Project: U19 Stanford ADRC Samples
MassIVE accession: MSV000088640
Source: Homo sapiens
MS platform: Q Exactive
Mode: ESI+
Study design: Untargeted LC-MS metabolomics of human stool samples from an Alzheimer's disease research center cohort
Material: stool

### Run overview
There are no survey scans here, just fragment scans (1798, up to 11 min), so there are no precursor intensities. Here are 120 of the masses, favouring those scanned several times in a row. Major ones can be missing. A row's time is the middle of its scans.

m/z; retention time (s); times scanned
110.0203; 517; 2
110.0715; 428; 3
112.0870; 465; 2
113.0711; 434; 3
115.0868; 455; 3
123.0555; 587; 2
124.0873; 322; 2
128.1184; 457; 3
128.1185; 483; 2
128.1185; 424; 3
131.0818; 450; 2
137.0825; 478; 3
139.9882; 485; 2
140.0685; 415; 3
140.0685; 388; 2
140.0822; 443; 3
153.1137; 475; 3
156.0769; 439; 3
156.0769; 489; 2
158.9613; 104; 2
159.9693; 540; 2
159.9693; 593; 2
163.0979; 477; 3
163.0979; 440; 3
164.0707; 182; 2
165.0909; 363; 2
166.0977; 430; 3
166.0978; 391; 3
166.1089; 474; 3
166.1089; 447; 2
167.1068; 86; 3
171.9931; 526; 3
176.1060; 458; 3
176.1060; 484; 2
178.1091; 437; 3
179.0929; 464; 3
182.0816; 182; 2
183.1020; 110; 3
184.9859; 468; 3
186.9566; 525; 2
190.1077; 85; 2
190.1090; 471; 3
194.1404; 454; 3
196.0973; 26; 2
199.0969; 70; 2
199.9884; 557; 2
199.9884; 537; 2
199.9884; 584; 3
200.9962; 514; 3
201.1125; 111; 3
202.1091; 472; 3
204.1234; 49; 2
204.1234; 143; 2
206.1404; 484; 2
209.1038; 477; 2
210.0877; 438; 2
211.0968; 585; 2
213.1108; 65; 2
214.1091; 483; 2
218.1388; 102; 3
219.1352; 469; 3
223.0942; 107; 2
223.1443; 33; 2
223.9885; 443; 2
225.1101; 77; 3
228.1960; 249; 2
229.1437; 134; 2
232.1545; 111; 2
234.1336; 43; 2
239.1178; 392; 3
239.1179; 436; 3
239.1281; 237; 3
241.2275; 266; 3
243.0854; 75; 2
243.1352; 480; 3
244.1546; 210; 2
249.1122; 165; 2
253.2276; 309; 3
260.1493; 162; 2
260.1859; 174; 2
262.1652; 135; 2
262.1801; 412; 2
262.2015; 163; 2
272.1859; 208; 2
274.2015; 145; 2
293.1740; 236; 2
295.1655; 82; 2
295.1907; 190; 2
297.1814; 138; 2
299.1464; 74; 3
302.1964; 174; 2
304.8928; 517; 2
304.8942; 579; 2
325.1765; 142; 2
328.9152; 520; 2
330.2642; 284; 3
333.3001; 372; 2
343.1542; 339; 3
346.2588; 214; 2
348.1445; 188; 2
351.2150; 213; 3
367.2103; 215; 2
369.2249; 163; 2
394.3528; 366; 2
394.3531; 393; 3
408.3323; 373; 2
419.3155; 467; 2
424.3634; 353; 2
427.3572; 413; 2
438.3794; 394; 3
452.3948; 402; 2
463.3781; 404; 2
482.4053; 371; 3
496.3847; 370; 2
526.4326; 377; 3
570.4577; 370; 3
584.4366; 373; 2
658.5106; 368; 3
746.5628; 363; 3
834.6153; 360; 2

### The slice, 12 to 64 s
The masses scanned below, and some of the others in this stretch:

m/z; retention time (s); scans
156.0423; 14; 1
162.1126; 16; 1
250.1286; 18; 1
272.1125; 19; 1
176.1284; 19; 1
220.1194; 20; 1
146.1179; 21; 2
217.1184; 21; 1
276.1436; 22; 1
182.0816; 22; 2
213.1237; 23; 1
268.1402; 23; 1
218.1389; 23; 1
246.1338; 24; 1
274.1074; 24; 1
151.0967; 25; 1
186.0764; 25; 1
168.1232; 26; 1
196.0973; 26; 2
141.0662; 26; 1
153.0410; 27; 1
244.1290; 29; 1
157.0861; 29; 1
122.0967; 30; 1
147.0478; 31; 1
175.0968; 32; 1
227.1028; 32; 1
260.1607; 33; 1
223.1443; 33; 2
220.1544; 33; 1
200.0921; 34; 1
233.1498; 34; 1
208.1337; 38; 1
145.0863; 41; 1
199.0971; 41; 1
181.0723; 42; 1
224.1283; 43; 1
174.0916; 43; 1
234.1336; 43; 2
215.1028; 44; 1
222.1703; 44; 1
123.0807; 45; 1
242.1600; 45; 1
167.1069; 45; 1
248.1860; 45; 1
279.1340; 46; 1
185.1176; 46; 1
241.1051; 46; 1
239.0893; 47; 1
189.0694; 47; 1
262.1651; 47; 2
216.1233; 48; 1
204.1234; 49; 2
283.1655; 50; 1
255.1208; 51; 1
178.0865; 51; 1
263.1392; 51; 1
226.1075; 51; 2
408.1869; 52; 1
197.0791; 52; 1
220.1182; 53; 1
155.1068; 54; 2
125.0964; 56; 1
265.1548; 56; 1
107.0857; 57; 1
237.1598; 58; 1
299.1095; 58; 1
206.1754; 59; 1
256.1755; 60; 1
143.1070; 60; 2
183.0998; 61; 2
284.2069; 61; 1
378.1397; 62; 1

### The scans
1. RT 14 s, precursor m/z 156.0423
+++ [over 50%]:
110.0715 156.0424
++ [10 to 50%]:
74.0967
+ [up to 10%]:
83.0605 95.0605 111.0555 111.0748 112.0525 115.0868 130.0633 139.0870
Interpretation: Ion formula probably C5H11KNO2+. This ion alone may not settle the call.

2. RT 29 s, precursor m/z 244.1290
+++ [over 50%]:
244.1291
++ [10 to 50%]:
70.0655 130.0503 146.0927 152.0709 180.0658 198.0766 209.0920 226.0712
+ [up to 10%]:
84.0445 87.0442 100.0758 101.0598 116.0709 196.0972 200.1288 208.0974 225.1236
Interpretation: Ion formula probably C10H18N3O4+. (p = 0.63).
Assigned peaks: 70.0655 C4H8N+ loss of C6H10N2O4; 84.0445 C4H6NO+ loss of C6H12N2O3; 87.0442 C4H7O2+ loss of C6H11N3O2; 100.0758 C5H10NO+ loss of C5H8N2O3; 101.0598 C5H9O2+ loss of C5H9N3O2; 116.0709 C5H10NO2+ loss of C5H8N2O2; 130.0503 C5H8NO3+ loss of C5H10N2O; 146.0927 C5H12N3O2+ loss of C5H6O2; 152.0709 C8H10NO2+ loss of C2H8N2O2; 180.0658 C9H10NO3+; 198.0766 C9H12NO4+ loss of CH6N2; 209.0920 C10H13N2O3+ loss of H2O + NH3; 244.1291 C10H18N3O4+ (precursor)

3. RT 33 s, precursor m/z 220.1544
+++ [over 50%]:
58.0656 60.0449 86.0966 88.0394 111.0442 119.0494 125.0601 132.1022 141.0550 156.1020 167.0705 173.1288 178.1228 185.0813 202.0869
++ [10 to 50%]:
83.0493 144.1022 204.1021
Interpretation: Ion formula probably C10H22NO4+. (p = 0.69).
Ranked candidates for C10H21NO4 [M+H]+: Miglustat, CCCCN1CC(O)C(O)C(O)C1CO: 20%; other: 80%
Assigned peaks: 58.0656 C3H8N+ loss of C7H14O4; 60.0449 C2H6NO+ loss of C8H16O3; 83.0493 C5H7O+; 86.0966 C5H12N+ loss of C5H10O4; 88.0394 C3H6NO2+ loss of C7H16O2; 111.0442 C6H7O2+; 119.0494 C8H7O+; 125.0601 C7H9O2+; 132.1022 C6H14NO2+ loss of C4H8O2; 144.1022 C7H14NO2+ loss of C3H8O2; 156.1020 C8H14NO2+

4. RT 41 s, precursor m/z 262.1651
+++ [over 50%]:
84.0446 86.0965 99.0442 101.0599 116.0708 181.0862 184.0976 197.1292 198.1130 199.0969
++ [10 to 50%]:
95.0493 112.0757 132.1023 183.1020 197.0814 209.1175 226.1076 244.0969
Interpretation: Ion formula probably C12H24NO5+. (p = 0.84).
Assigned peaks: 84.0446 C4H6NO+ loss of C8H18O4; 86.0965 C5H12N+ loss of C7H12O5; 95.0493 C6H7O+; 99.0442 C5H7O2+ loss of C7H17NO3; 101.0599 C5H9O2+ loss of C7H15NO3; 112.0757 C6H10NO+ loss of C6H14O4; 116.0708 C5H10NO2+ loss of C7H14O3; 132.1023 C6H14NO2+ loss of C6H10O3; 181.0862 C10H13O3+; 183.1020 C10H15O3+; 184.0976 C9H14NO3+; 198.1130 C10H16NO3+; 199.0969 C10H15O4+; 209.1175 C12H17O3+ loss of 2 H2O + NH3

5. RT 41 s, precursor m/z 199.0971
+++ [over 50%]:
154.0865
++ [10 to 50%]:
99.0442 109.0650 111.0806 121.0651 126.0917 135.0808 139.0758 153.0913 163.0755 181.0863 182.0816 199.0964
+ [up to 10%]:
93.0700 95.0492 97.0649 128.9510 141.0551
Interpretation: Ion formula probably C10H15O4+. A better scan would help confirm this. (p = 0.88).
Assigned peaks: 93.0700 C7H9+ loss of C3H6O4; 95.0492 C6H7O+ loss of C4H8O3; 97.0649 C6H9O+ loss of C4H6O3; 99.0442 C5H7O2+ loss of C5H8O2; 109.0650 C7H9O+ loss of C3H6O3; 111.0806 C7H11O+ loss of C3H4O3; 121.0651 C8H9O+ loss of C2H6O3; 135.0808 C9H11O+ loss of CH2O2 + H2O; 139.0758 C8H11O2+ loss of C2H4O2; 141.0551 C7H9O3+ loss of C3H6O; 153.0913 C9H13O2+ loss of CH2O2; 163.0755 C10H11O2+ loss of 2 H2O; 181.0863 C10H13O3+ loss of H2O; 199.0964 C10H15O4+ (precursor)

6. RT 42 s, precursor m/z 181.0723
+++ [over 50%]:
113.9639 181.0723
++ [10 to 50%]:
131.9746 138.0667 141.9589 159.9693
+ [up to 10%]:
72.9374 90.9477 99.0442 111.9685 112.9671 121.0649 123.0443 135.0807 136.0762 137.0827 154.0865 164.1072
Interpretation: Composition C7H9N4O2+; not identified further. Much of the strong signal is not assigned to this ion.

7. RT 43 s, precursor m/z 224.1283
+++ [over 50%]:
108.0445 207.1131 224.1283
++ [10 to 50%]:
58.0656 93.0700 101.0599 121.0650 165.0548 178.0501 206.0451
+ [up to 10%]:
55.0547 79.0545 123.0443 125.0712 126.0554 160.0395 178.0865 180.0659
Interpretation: Ion formula probably C12H18NO3+. (p = 0.64).
Assigned peaks: 55.0547 C4H7+ loss of C8H11NO3; 58.0656 C3H8N+ loss of C9H10O3; 79.0545 C6H7+ loss of C6H11NO3; 93.0700 C7H9+ loss of C5H9NO3; 101.0599 C5H9O2+ loss of C7H9NO; 108.0445 C6H6NO+ loss of C6H12O2; 121.0650 C8H9O+ loss of C4H9NO2; 123.0443 C7H7O2+ loss of C5H11NO; 126.0554 C6H8NO2+ loss of C6H10O; 165.0548 C9H9O3+ loss of C3H9N; 178.0865 C10H12NO2+ loss of C2H6O; 180.0659 C9H10NO3+ loss of C3H8; 224.1283 C12H18NO3+ (precursor)

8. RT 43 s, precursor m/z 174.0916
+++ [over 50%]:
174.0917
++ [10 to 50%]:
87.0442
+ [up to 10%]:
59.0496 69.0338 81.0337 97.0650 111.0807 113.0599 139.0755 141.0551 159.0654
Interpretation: Composition C11H12NO+; not identified further. A better scan would help confirm this.

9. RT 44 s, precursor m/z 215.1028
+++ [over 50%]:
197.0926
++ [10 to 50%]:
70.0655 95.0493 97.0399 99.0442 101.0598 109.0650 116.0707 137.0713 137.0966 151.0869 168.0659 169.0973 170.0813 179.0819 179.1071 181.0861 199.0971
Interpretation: C9H15N2O4+; most likely C9H14N2O4 as [M+H]+. No structure assigned. (p = 0.85).
Ranked candidates for C9H14N2O4 [M+H]+: O=C(O)CCCC1OCC2NC(=O)NC21 (in silico): 10%; other: 90%
Assigned peaks: 70.0655 C4H8N+ loss of C5H7NO4; 95.0493 C6H7O+ loss of C3H8N2O3; 97.0399 C4H5N2O+ loss of C5H10O3; 99.0442 C5H7O2+ loss of C4H8N2O2; 101.0598 C5H9O2+ loss of C4H6N2O2; 109.0650 C7H9O+ loss of C2H6N2O3; 116.0707 C5H10NO2+ loss of C4H5NO2; 137.0713 C7H9N2O+ loss of C2H6O3; 151.0869 C8H11N2O+ loss of CH2O2 + H2O; 168.0659 C8H10NO3+ loss of CH5NO; 169.0973 C8H13N2O2+ loss of CH2O2; 170.0813 C8H12NO3+ loss of CH3NO; 179.0819 C9H11N2O2+ loss of 2 H2O; 197.0926 C9H13N2O3+ loss of H2O

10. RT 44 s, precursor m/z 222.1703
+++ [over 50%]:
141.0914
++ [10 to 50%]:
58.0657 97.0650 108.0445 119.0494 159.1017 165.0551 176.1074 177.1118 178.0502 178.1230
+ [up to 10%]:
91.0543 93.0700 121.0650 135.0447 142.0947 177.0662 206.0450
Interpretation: Ion formula probably C10H24NO4+. (p = 0.79).
Assigned peaks: 91.0543 C7H7+; 93.0700 C7H9+; 97.0650 C6H9O+; 121.0650 C8H9O+; 141.0914 C8H13O2+; 159.1017 C8H15O3+

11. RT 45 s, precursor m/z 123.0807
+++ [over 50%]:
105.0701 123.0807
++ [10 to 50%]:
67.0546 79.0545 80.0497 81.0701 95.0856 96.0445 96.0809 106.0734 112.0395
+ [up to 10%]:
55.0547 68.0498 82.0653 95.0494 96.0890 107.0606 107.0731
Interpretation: C8H11O+; most likely C8H10O as [M+H]+. No structure assigned. (p = 0.73).
Assigned peaks: 55.0547 C4H7+ loss of C4H4O; 67.0546 C5H7+ loss of C3H4O; 79.0545 C6H7+ loss of C2H4O; 81.0701 C6H9+ loss of C2H2O; 95.0494 C6H7O+ loss of C2H4; 95.0856 C7H11+ loss of CO; 105.0701 C8H9+ loss of H2O; 123.0807 C8H11O+ (precursor)

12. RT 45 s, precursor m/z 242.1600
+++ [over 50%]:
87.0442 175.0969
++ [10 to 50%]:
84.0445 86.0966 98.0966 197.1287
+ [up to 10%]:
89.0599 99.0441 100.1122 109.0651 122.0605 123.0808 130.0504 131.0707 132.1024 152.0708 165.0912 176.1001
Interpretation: C9H24NO6+; most likely C9H20O6 as [M+NH4]+. No structure assigned. (p = 0.74).
Assigned peaks: 87.0442 C4H7O2+; 89.0599 C4H9O2+; 99.0441 C5H7O2+; 131.0707 C6H11O3+; 175.0969 C8H15O4+

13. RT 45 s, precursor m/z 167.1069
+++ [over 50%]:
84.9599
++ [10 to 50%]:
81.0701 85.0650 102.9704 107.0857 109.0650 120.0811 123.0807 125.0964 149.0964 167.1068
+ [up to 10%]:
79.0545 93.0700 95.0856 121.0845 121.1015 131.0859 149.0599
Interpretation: Precursor loses H2O to 149.0964, C2H2O to 125.0964, C2H4O2 to 107.0857. Small ions: 149.0964 C10H13O+, 125.0964 C8H13O+, 123.0807 C8H11O+, 121.1015 C9H13+, 120.0811 C8H10N+, 109.0650 C7H9O+, 107.0857 C8H11+, 95.0856 C7H11+, 93.0700 C7H9+, 85.0650 C5H9O+, 81.0701 C6H9+, 79.0545 C6H7+. Possible markers: 120.0811 (phenylalanine immonium). No confident formula. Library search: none.

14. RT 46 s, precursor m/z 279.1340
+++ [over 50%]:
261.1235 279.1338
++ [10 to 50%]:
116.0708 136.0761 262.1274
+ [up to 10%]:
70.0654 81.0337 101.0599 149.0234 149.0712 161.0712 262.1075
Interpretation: C14H19N2O4+; most likely C14H18N2O4 as [M+H]+. No structure assigned. (p = 0.87). Class: Carboxylic acids and derivatives. A better scan would help confirm this.
Assigned peaks: 70.0654 C4H8N+; 81.0337 C5H5O+ loss of C9H14N2O3; 101.0599 C5H9O2+ loss of C9H10N2O2; 116.0708 C5H10NO2+ loss of C9H9NO2; 136.0761 C8H10NO+ loss of C6H9NO3; 149.0234 C8H5O3+ loss of C6H14N2O; 149.0712 C8H9N2O+ loss of C6H10O3; 161.0712 C9H9N2O+ loss of C5H10O3; 261.1235 C14H17N2O3+ loss of H2O; 279.1338 C14H19N2O4+ (precursor)

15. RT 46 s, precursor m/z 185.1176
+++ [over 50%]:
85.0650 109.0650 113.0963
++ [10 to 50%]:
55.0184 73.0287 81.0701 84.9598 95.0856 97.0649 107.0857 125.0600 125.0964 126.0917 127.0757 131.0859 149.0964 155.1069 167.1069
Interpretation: C10H17O3+; most likely C10H16O3 as [M+H]+. No structure assigned. (p = 0.77).
Assigned peaks: 55.0184 C3H3O+ loss of C7H14O2; 73.0287 C3H5O2+ loss of C7H12O; 81.0701 C6H9+ loss of C4H8O3; 85.0650 C5H9O+ loss of C5H8O2; 95.0856 C7H11+ loss of C3H6O3; 97.0649 C6H9O+ loss of C4H8O2; 107.0857 C8H11+ loss of C2H6O3; 109.0650 C7H9O+ loss of C3H8O2; 113.0963 C7H13O+ loss of C3H4O2; 125.0600 C7H9O2+ loss of C3H8O; 125.0964 C8H13O+ loss of C2H4O2; 127.0757 C7H11O2+ loss of C3H6O; 131.0859 C10H11+ loss of 3 H2O; 149.0964 C10H13O+ loss of 2 H2O; 155.1069 C9H15O2+ loss of CH2O; 167.1069 C10H15O2+ loss of H2O

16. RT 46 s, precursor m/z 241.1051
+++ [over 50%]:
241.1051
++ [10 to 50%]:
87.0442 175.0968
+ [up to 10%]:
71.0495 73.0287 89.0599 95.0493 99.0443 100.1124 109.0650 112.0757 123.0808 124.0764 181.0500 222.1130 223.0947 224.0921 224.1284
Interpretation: Precursor loses H2O to 223.0947. Small ions: 124.0764 C7H10NO+, 112.0757 C6H10NO+, 99.0443 C5H7O2+, 89.0599 C4H9O2+, 87.0442 C4H7O2+, 73.0287 C3H5O2+, 71.0495 C4H7O+. No confident formula. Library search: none.

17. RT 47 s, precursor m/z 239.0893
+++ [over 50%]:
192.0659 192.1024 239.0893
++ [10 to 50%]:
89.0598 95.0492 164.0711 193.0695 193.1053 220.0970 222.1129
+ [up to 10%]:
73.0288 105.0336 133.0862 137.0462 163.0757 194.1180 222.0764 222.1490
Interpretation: Small ions: 137.0462 C5H5N4O+, 133.0862 C6H13O3+, 95.0492 C6H7O+, 89.0598 C4H9O2+, 73.0288 C3H5O2+. Possible markers: 89.0598 (polyethylene glycol unit). No confident formula. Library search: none.

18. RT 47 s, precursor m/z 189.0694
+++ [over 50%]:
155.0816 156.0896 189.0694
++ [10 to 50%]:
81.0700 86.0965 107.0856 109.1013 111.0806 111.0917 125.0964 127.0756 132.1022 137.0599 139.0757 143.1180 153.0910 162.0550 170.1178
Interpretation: Precursor loses H2S to 155.0816. Small ions: 155.0816 C7H11N2O2+, 127.0756 C7H11O2+, 125.0964 C8H13O+, 111.0917 C6H11N2+, 111.0806 C7H11O+, 109.1013 C8H13+, 107.0856 C8H11+, 86.0965 C5H12N+, 81.0700 C6H9+. Possible markers: 86.0965 (leucine or isoleucine immonium). Formula candidates: C7H13N2O2S+ 0.09. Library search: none.

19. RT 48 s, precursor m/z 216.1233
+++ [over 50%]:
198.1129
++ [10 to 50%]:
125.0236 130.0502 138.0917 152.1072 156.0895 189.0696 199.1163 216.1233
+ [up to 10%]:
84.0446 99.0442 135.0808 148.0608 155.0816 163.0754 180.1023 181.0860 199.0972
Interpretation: C10H18NO4+; most likely C10H17NO4 as [M+H]+. No structure assigned. (p = 0.88).
Ranked candidates for C10H17NO4 [M+H]+: 2-(cyclopentylamino)pentanedioic acid, O=C(O)CCC(NC1CCCC1)C(=O)O: 19%; other: 81%
Assigned peaks: 84.0446 C4H6NO+ loss of C6H12O3; 99.0442 C5H7O2+ loss of C5H11NO2; 130.0502 C5H8NO3+ loss of C5H10O; 135.0808 C9H11O+; 138.0917 C8H12NO+ loss of C2H6O3; 148.0608 C5H10NO4+ loss of C5H8; 152.1072 C9H14NO+ loss of CH2O2 + H2O; 163.0754 C10H11O2+ loss of 2 H2O + NH3; 180.1023 C10H14NO2+ loss of 2 H2O; 181.0860 C10H13O3+ loss of H2O + NH3; 198.1129 C10H16NO3+ loss of H2O; 199.0972 C10H15O4+ loss of NH3; 216.1233 C10H18NO4+ (precursor)

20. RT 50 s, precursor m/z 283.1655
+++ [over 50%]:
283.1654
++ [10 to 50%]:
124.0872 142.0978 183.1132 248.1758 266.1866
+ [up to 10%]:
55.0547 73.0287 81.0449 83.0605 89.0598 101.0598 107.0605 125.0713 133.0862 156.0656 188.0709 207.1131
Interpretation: Composition C14H23N2O4+; not identified further. A better scan would help confirm this.

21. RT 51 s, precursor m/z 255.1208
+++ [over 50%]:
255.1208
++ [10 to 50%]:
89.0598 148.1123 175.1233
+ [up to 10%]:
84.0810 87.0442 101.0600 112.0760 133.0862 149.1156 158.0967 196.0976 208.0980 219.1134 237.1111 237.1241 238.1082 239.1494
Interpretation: Precursor loses H2O to 237.1111. Small ions: 158.0967 C11H12N+, 148.1123 C10H14N+, 133.0862 C6H13O3+, 112.0760 C6H10NO+, 101.0600 C5H9O2+, 89.0598 C4H9O2+, 87.0442 C4H7O2+, 84.0810 C5H10N+. Possible markers: 89.0598 (polyethylene glycol unit), 84.0810 (lysine or pipecolate immonium). No confident formula. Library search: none.

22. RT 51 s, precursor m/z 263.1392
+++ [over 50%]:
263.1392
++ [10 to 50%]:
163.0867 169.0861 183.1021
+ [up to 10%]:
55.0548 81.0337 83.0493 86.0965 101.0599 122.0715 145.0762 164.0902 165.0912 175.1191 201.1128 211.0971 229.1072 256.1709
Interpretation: Ion formula probably C14H19N2O3+. A better scan would help confirm this. (p = 0.70).
Assigned peaks: 55.0548 C4H7+; 81.0337 C5H5O+ loss of C9H14N2O2; 83.0493 C5H7O+ loss of C9H12N2O2; 86.0965 C5H12N+ loss of C9H7NO3; 101.0599 C5H9O2+ loss of C9H10N2O; 145.0762 C9H9N2+ loss of C5H10O3; 163.0867 C9H11N2O+ loss of C5H8O2; 169.0861 C9H13O3+ loss of C5H6N2; 183.1021 C10H15O3+ loss of C4H4N2; 263.1392 C14H19N2O3+ (precursor)

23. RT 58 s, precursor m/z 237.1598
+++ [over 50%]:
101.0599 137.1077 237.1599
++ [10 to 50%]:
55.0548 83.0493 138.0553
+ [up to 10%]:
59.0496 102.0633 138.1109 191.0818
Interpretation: Composition C13H21N2O2+; not identified further. (p = 0.99).
Assigned peaks: 55.0548 C4H7+ loss of C9H14N2O2; 59.0496 C3H7O+ loss of C10H14N2O; 83.0493 C5H7O+ loss of C8H14N2O; 101.0599 C5H9O2+ loss of C8H12N2; 137.1077 C8H13N2+ loss of C5H8O2; 138.0553 C7H8NO2+ loss of C6H13N; 237.1599 C13H21N2O2+ (precursor)

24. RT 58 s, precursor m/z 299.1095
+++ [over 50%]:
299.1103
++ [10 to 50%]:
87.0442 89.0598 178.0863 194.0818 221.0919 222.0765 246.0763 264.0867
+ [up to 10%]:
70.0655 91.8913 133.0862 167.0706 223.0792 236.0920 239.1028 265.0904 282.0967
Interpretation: Small ions: 133.0862 C6H13O3+, 89.0598 C4H9O2+, 87.0442 C4H7O2+, 70.0655 C4H8N+. Possible markers: 133.0862 (polyethylene glycol unit), 89.0598 (polyethylene glycol unit), 70.0655 (proline immonium). No confident formula. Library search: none.

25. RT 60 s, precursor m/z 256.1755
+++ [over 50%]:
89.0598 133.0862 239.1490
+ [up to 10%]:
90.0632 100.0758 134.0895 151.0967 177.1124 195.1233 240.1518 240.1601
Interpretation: [M+NH4]+ of C10H22O6: pentaethylene glycol, OCCOCCOCCOCCOCCO. (p = 0.91). Class: Organooxygen compounds.
Ranked candidates for C10H22O6 [M+NH4]+: pentaethylene glycol, OCCOCCOCCOCCOCCO: 91%; other: 9%
Assigned peaks: 89.0598 C4H9O2+; 133.0862 C6H13O3+; 151.0967 C6H15O4+ loss of C4H11NO2; 177.1124 C8H17O4+; 239.1490 C10H23O6+ loss of NH3

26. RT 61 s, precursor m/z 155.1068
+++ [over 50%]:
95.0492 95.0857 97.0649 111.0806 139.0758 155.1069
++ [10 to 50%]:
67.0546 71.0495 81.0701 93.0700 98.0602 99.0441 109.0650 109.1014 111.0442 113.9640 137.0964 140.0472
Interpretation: C9H15O2+; most likely C9H14O2 as [M+H]+. No structure assigned. (p = 0.95).
Ranked candidates for C9H14O2 [M+H]+: 4-methyloct-3-ene-2,7-dione, CC(=O)C=C(C)CCC(C)=O: 6%; 3-methyloct-3-ene-2,7-dione, CC(=O)CCC=C(C)C(C)=O: 6%; other: 88%
Assigned peaks: 67.0546 C5H7+ loss of C4H8O2; 71.0495 C4H7O+ loss of C5H8O; 81.0701 C6H9+ loss of C3H6O2; 93.0700 C7H9+ loss of C2H6O2; 95.0492 C6H7O+ loss of C3H8O; 95.0857 C7H11+ loss of C2H4O2; 97.0649 C6H9O+ loss of C3H6O; 99.0441 C5H7O2+ loss of C4H8; 109.0650 C7H9O+ loss of C2H6O; 109.1014 C8H13+ loss of CH2O2; 111.0442 C6H7O2+ loss of C3H8; 111.0806 C7H11O+ loss of C2H4O; 137.0964 C9H13O+ loss of H2O; 139.0758 C8H11O2+ loss of CH4; 155.1069 C9H15O2+ (precursor)

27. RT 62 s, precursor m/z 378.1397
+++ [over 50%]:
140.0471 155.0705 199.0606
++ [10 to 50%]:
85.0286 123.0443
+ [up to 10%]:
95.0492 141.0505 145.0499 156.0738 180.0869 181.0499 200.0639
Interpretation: Glucosyringic acid, COc1cc(C(=O)O)cc(OC)c1OC1OC(CO)C(O)C(O)C1O or a close isomer (C15H20O10, [M+NH4]+). (p = 0.94). Class: Tannins.
Ranked candidates for C15H20O10 [M+NH4]+: Glucosyringic acid, COc1cc(C(=O)O)cc(OC)c1OC1OC(CO)C(O)C(O)C1O: 40%; Benzoic acid + 1O, 2MeO, O-Hex, COc1cc(C(=O)OC2OC(CO)C(O)C(O)C2O)cc(OC)c1O: 12%; other: 48%
Assigned peaks: 85.0286 C4H5O2+; 95.0492 C6H7O+; 123.0443 C7H7O2+; 140.0471 C7H8O3+•; 155.0705 C8H11O3+; 180.0869 C6H14NO5+ loss of C9H10O5; 181.0499 C9H9O4+ loss of C6H15NO6; 199.0606 C9H11O5+ loss of C6H13NO5

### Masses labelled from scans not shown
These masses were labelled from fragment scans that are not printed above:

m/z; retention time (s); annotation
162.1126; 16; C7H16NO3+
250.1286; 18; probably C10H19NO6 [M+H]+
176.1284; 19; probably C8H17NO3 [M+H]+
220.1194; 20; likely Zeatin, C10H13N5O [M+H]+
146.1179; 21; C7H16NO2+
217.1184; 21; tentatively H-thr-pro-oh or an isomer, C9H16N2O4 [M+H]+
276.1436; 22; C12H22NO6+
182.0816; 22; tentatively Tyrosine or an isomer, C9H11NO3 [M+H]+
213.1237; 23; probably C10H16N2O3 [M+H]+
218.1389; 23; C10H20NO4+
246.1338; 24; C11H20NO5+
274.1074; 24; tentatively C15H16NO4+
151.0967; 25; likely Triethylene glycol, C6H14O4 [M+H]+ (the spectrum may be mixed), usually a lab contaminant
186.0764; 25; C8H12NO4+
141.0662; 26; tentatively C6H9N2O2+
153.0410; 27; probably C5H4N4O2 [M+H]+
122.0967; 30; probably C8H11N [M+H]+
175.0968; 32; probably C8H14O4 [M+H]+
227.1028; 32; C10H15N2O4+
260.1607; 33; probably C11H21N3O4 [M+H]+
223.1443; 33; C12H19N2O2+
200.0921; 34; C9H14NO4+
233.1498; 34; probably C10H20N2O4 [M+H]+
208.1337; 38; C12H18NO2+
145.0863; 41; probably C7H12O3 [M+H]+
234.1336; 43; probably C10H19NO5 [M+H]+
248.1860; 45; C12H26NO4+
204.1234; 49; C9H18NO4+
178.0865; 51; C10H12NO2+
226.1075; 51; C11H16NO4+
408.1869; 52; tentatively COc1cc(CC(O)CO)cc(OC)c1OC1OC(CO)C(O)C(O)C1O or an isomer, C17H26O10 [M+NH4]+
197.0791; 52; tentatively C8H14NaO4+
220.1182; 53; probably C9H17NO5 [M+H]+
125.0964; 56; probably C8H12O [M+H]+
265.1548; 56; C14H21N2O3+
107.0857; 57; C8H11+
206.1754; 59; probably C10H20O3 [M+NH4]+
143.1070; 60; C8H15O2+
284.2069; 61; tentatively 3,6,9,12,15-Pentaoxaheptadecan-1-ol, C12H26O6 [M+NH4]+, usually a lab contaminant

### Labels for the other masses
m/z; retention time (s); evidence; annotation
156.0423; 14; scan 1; tentatively C5H11KNO2+
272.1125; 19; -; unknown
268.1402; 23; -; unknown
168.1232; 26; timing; probably [M+NH4]+ of the molecule that gives 151.0967 (likely Triethylene glycol), usually a lab contaminant
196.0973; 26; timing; probably [M+H-NH3]+ of the molecule that gives 213.1237 (C10H16N2O3)
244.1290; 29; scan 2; tentatively C10H18N3O4+
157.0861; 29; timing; probably [M+H-H2O]+ of the molecule that gives 175.0968 (C8H14O4)
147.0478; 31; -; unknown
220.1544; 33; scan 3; tentatively C10H22NO4+
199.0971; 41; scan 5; tentatively C10H15O4+
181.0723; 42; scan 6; probably C7H9N4O2+ (the spectrum may be mixed)
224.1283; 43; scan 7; tentatively C12H18NO3+
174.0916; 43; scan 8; probably C11H12NO+
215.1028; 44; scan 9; probably C9H14N2O4 [M+H]+
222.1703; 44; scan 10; tentatively C10H24NO4+
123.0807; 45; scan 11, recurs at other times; probably C8H10O [M+H]+ (perhaps background, or a peak's tail)
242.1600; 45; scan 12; probably C9H20O6 [M+NH4]+
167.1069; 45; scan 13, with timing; probably [M+H-H2O]+ of the molecule that gives 185.1176 (C10H16O3)
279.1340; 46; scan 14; probably C14H18N2O4 [M+H]+
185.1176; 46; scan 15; probably C10H16O3 [M+H]+
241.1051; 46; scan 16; unknown
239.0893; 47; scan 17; unknown
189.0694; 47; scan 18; unknown
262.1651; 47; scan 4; tentatively C12H24NO5+
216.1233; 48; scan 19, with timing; probably [M+H-H2O]+ of the molecule that gives 234.1336 (C10H19NO5)
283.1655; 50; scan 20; probably C14H23N2O4+
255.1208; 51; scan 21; unknown
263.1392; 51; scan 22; tentatively C14H19N2O3+
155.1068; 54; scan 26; probably C9H14O2 [M+H]+
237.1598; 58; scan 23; C13H21N2O2+
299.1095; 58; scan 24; unknown
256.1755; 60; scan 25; pentaethylene glycol, C10H22O6 [M+NH4]+, usually a lab contaminant
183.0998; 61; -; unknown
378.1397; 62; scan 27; Glucosyringic acid or an isomer, C15H20O10 [M+NH4]+

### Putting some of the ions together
- At 23 s, 2 masses probably come from one molecule, C10H16N2O3: 213.1237 [M+H]+ and 196.0973 [M+H-NH3]+.
- At 25 s, 2 masses probably come from one molecule, likely Triethylene glycol (C6H14O4), usually a lab contaminant: 151.0967 [M+H]+ and 168.1232 [M+NH4]+.
- At 32 s, 2 masses probably come from one molecule, C8H14O4: 175.0968 [M+H]+ and 157.0861 [M+H-H2O]+.
- At 43 s, 2 masses probably come from one molecule, C10H19NO5: 234.1336 [M+H]+ and 216.1233 [M+H-H2O]+.
- At 46 s, 2 masses probably come from one molecule, C10H16O3: 185.1176 [M+H]+ and 167.1069 [M+H-H2O]+.